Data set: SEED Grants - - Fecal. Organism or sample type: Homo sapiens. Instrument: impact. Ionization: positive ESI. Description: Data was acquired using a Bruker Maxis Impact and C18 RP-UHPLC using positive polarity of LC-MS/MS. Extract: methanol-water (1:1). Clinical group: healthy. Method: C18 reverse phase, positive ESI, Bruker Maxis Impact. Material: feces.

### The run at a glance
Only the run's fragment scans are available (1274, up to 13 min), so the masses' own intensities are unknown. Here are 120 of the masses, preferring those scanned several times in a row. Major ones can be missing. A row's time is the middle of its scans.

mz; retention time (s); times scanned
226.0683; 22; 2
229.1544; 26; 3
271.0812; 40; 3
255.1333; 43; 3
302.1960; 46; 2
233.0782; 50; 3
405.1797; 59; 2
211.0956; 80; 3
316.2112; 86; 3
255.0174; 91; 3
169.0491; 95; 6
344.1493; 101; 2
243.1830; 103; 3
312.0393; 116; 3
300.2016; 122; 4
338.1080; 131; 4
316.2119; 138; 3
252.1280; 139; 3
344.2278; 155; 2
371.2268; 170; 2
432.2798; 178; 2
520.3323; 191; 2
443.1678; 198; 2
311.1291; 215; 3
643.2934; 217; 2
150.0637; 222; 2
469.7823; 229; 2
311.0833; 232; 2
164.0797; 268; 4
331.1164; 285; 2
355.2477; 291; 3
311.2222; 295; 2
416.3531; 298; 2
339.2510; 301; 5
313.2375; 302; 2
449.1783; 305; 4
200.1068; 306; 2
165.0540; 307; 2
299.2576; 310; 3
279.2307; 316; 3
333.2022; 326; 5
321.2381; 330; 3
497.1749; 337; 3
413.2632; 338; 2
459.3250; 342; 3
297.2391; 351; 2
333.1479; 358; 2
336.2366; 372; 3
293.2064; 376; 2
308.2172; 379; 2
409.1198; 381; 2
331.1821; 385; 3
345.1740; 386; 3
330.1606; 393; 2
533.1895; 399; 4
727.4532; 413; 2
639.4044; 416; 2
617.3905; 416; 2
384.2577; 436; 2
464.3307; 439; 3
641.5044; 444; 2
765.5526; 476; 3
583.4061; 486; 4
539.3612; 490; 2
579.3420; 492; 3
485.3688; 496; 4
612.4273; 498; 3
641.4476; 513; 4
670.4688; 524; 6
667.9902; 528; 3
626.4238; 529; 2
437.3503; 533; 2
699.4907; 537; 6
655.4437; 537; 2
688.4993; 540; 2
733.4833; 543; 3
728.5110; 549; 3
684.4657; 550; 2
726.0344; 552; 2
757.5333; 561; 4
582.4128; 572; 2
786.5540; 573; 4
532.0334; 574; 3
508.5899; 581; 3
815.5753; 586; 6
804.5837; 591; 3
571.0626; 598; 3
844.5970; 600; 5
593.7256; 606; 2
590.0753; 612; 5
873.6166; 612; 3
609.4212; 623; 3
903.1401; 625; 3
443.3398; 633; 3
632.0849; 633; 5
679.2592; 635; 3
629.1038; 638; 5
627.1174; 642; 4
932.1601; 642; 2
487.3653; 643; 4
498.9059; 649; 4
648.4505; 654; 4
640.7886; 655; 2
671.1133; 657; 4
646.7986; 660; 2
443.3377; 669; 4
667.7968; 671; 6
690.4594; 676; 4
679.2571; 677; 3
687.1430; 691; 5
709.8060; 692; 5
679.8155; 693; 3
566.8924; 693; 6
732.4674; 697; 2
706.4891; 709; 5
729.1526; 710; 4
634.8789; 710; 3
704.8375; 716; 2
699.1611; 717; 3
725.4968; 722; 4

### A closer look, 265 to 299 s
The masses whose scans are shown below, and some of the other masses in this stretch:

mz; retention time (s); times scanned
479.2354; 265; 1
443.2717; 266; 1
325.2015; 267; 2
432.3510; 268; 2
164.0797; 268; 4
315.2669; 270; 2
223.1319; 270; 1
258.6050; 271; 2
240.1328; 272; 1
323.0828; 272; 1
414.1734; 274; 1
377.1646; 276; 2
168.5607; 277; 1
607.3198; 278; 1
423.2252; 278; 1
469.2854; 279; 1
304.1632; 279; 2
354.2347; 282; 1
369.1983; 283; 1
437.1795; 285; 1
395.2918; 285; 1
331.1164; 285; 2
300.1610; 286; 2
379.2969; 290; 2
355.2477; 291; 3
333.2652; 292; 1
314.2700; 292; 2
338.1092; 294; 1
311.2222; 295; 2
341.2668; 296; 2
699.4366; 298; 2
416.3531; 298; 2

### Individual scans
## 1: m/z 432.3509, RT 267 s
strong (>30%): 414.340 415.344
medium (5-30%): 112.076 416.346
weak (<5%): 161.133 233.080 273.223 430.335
Composition C27H46NO3+; not identified further.

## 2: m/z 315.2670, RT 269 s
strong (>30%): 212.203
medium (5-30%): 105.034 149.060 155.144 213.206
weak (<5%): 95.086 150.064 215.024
Composition C17H35N2O3+; not identified further.

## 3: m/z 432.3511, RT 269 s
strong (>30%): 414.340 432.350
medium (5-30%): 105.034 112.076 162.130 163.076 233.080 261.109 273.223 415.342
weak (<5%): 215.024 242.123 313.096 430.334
Neutral losses: H2O to 414.340. Formula candidates: C24H50NO3S+, score 0.09.

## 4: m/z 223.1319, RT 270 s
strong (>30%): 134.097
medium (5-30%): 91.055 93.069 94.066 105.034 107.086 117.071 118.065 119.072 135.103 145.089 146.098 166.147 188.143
Small ions: 107.086 C8H11+.

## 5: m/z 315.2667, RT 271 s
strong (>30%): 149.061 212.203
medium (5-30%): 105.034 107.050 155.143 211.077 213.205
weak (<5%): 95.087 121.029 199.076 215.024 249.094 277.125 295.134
Composition C17H35N2O3+; not identified further. This scan alone may not settle the call.

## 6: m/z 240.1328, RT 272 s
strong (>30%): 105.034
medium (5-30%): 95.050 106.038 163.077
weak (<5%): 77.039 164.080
Formula candidates: C11H18N3O3+, score 0.21.

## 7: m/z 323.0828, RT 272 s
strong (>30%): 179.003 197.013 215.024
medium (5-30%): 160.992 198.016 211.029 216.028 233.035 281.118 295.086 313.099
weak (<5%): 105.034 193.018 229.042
Formula candidates: C9H15N4O9+, score 0.18.

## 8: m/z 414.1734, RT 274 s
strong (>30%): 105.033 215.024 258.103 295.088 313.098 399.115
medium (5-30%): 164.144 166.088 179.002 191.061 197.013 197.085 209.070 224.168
Small ions: 164.144 C11H18N+.

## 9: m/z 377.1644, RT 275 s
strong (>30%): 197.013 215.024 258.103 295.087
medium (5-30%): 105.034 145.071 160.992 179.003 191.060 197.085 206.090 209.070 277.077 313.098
Formula candidates: C18H25N4O3S+, score 0.15.

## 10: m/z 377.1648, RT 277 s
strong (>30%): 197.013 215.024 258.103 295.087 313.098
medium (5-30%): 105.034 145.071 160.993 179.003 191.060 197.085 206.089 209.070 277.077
Formula candidates: C18H25N4O3S+, score 0.16.

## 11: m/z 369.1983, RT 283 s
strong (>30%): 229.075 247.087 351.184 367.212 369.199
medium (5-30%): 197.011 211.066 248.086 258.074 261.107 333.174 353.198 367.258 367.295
Neutral losses: H2O to 351.184, 2 H2O to 333.174. Formula candidates: C22H26FN2O2+, score 0.13.

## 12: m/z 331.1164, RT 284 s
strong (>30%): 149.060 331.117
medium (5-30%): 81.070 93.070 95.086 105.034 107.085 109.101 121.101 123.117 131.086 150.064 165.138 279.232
Tentative composition C18H19O6+. This scan alone may not settle the call.
Annotated peaks:
  81.070 C6H9+
  93.070 C7H9+
  95.086 C7H11+
  105.034 C7H5O+
  107.085 C8H11+
  109.101 C8H13+
  121.101 C9H13+
  131.086 C10H11+
  149.060 C9H9O2+ loss of C9H10O4
  331.117 C18H19O6+ (precursor)

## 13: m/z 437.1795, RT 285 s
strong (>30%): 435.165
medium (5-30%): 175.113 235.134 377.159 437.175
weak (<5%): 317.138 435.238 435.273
C20H30NaO9+; most likely C20H30O9 as [M+Na]+. No structure assigned.

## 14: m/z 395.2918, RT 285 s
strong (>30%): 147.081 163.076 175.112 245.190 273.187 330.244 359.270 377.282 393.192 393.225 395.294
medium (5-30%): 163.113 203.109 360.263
Neutral losses: H2O to 377.282, 2 H2O to 359.270.

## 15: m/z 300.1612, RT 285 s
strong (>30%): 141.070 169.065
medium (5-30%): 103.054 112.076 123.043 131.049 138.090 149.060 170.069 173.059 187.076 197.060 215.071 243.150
[M+H]+ of C18H21NO3; best candidate, uncertain: O=C(C=CC=CC=Cc1ccc(O)c(O)c1)N1CCCCC1.
Possible structures for C18H21NO3 [M+H]+ (probability):
  0.67 O=C(C=CC=CC=Cc1ccc(O)c(O)c1)N1CCCCC1
  0.33 other
Annotated peaks:
  103.054 C8H7+ loss of C10H15NO3
  112.076 C6H10NO+ loss of C12H12O2
  123.043 C7H7O2+ loss of C11H15NO
  131.049 C9H7O+ loss of C9H15NO2
  138.090 C8H12NO+ loss of C10H10O2
  141.070 C11H9+ loss of C7H13NO3
  149.060 C9H9O2+ loss of C9H13NO
  169.065 C12H9O+ loss of C6H13NO2
  173.059 C11H9O2+ loss of C7H13NO
  187.076 C12H11O2+ loss of C6H11NO
  197.060 C13H9O2+ loss of C5H13NO
  215.071 C13H11O3+ loss of C5H11N

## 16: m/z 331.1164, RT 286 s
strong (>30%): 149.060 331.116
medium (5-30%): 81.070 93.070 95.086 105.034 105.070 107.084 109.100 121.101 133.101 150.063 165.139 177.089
Tentative composition C18H19O6+. This scan alone may not settle the call.
Annotated peaks:
  81.070 C6H9+
  93.070 C7H9+
  95.086 C7H11+
  105.034 C7H5O+
  105.070 C8H9+
  107.084 C8H11+
  109.100 C8H13+
  121.101 C9H13+
  133.101 C10H13+ loss of C8H6O6
  149.060 C9H9O2+ loss of C9H10O4
  177.089 C11H13O2+ loss of C7H6O4
  331.116 C18H19O6+ (precursor)

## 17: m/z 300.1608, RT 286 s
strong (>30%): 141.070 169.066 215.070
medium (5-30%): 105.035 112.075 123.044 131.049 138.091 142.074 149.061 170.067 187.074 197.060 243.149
[M+H]+ of C18H21NO3; best candidate, uncertain: O=C(C=CC=CC=Cc1ccc(O)c(O)c1)N1CCCCC1.
Possible structures for C18H21NO3 [M+H]+ (probability):
  0.66 O=C(C=CC=CC=Cc1ccc(O)c(O)c1)N1CCCCC1
  0.34 other
Annotated peaks:
  105.035 C7H5O+ loss of C11H17NO2
  112.075 C6H10NO+ loss of C12H12O2
  123.044 C7H7O2+ loss of C11H15NO
  131.049 C9H7O+ loss of C9H15NO2
  138.091 C8H12NO+ loss of C10H10O2
  141.070 C11H9+ loss of C7H13NO3
  149.061 C9H9O2+ loss of C9H13NO
  169.066 C12H9O+ loss of C6H13NO2
  187.074 C12H11O2+ loss of C6H11NO
  197.060 C13H9O2+ loss of C5H13NO
  215.070 C13H11O3+ loss of C5H11N

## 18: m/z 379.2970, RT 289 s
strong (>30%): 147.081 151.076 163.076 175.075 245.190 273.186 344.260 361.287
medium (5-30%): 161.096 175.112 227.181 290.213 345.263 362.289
C22H39N2O3+; most likely C22H38N2O3 as [M+H]+. No structure assigned.
Annotated peaks:
  147.081 C10H11O+
  151.076 C9H11O2+
  161.096 C11H13O+
  163.076 C10H11O2+
  175.075 C11H11O2+
  175.112 C12H15O+
  245.190 C17H25O+ loss of C5H14N2O2
  290.213 C18H28NO2+ loss of C4H11NO
  344.260 C22H34NO2+ loss of H2O + NH3
  361.287 C22H37N2O2+ loss of H2O

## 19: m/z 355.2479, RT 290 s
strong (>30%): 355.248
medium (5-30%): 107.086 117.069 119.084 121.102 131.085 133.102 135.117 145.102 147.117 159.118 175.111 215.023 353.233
Tentative composition C20H35O5+.
Annotated peaks:
  107.086 C8H11+
  117.069 C9H9+
  119.084 C9H11+
  121.102 C9H13+
  131.085 C10H11+
  133.102 C10H13+
  135.117 C10H15+
  145.102 C11H13+
  147.117 C11H15+
  175.111 C12H15O+
  355.248 C20H35O5+ (precursor)

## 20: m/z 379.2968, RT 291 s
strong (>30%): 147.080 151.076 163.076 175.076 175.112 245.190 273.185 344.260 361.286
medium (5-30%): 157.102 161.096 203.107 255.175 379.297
C22H39N2O3+; most likely C22H38N2O3 as [M+H]+. No structure assigned.
Annotated peaks:
  147.080 C10H11O+
  151.076 C9H11O2+
  157.102 C12H13+
  161.096 C11H13O+
  163.076 C10H11O2+
  175.076 C11H11O2+
  175.112 C12H15O+
  203.107 C13H15O2+
  245.190 C17H25O+ loss of C5H14N2O2
  344.260 C22H34NO2+ loss of H2O + NH3
  361.286 C22H37N2O2+ loss of H2O
  379.297 C22H39N2O3+ (precursor)

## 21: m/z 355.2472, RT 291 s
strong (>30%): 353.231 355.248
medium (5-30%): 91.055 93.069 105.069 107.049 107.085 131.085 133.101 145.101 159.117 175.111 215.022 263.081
Tentative composition C20H35O5+. This scan alone may not settle the call.
Annotated peaks:
  91.055 C7H7+
  93.069 C7H9+
  105.069 C8H9+
  107.049 C7H7O+
  107.085 C8H11+
  131.085 C10H11+
  133.101 C10H13+
  145.101 C11H13+
  159.117 C12H15+
  175.111 C12H15O+
  355.248 C20H35O5+ (precursor)

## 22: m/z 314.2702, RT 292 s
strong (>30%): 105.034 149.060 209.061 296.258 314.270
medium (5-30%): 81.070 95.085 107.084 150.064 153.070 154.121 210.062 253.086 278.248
Tentative composition C18H36NO3+.

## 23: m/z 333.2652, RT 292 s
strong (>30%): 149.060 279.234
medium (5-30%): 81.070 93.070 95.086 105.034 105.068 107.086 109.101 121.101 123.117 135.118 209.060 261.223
Tentative composition C18H37O5+. Likely class: Fatty Acyls.
Annotated peaks:
  81.070 C6H9+
  93.070 C7H9+
  95.086 C7H11+
  105.034 C7H5O+
  105.068 C8H9+
  107.086 C8H11+
  109.101 C8H13+
  121.101 C9H13+
  123.117 C9H15+
  135.118 C10H15+
  261.223 C18H29O+

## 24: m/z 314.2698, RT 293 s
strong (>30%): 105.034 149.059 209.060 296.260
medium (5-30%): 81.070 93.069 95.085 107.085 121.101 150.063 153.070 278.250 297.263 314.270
Composition C18H36NO3+; not identified further. This scan alone may not settle the call.

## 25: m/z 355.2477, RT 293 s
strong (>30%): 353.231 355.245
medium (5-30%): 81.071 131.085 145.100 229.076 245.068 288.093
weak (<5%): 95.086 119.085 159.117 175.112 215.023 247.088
Tentative composition C20H35O5+. This scan alone may not settle the call.

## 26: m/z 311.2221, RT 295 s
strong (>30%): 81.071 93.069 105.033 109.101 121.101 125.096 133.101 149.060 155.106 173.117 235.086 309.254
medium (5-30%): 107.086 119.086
C18H31O4+; most likely C18H30O4 as [M+H]+. No structure assigned.
Possible structures for C18H30O4 [M+H]+ (probability):
  0.25 Sterebin A, CC(=O)C=CC1C(C)(O)C(O)C(O)C2C(C)(C)CCCC21C
  0.75 other
Annotated peaks:
  81.071 C6H9+
  93.069 C7H9+
  105.033 C7H5O+
  107.086 C8H11+
  109.101 C8H13+
  119.086 C9H11+ loss of C9H20O4
  121.101 C9H13+ loss of C9H18O4
  125.096 C8H13O+ loss of C10H18O3
  133.101 C10H13+ loss of C8H18O4
  149.060 C9H9O2+
  155.106 C9H15O2+ loss of C9H16O2
  173.117 C9H17O3+ loss of C9H14O

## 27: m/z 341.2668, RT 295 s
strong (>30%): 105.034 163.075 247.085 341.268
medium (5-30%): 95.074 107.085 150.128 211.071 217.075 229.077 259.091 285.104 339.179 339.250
Unassigned.

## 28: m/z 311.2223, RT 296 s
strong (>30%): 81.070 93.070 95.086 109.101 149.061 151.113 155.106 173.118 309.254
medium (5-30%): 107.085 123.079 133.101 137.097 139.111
Composition C18H31O4+; not identified further.
Annotated peaks:
  81.070 C6H9+
  93.070 C7H9+
  95.086 C7H11+
  107.085 C8H11+
  109.101 C8H13+
  123.079 C8H11O+ loss of C10H20O3
  133.101 C10H13+ loss of C8H18O4
  137.097 C9H13O+ loss of C9H18O3
  139.111 C9H15O+ loss of C9H16O3
  149.061 C9H9O2+
  151.113 C10H15O+ loss of C8H16O3
  155.106 C9H15O2+ loss of C9H16O2
  173.118 C9H17O3+ loss of C9H14O

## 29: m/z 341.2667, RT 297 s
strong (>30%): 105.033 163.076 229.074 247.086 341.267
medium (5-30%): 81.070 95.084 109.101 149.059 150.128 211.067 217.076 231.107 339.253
Small ions: 150.128 C10H16N+.

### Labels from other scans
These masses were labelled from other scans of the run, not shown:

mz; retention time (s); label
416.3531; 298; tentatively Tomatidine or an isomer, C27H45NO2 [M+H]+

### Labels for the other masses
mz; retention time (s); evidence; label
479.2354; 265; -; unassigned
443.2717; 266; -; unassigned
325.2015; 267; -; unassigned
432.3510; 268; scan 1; probably C27H46NO3+
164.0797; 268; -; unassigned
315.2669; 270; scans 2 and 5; probably C17H35N2O3+
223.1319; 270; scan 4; unassigned
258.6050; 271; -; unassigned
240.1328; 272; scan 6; unassigned
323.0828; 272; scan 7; unassigned
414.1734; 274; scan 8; unassigned
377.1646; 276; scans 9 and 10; unassigned
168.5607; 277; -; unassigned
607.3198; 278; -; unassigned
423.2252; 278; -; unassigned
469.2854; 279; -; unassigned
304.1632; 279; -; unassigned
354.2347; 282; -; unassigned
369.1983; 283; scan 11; unassigned
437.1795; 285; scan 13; probably C20H30O9 [M+Na]+
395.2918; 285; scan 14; unassigned
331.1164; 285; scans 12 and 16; tentatively C18H19O6+
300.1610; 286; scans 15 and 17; tentatively O=C(C=CC=CC=Cc1ccc(O)c(O)c1)N1CCCCC1, C18H21NO3 [M+H]+
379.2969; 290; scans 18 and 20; probably C22H38N2O3 [M+H]+
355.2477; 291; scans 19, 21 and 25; tentatively C20H35O5+
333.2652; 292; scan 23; tentatively C18H37O5+
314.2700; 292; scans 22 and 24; tentatively C18H36NO3+
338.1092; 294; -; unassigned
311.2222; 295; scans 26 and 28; probably C18H30O4 [M+H]+
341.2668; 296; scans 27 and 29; unassigned
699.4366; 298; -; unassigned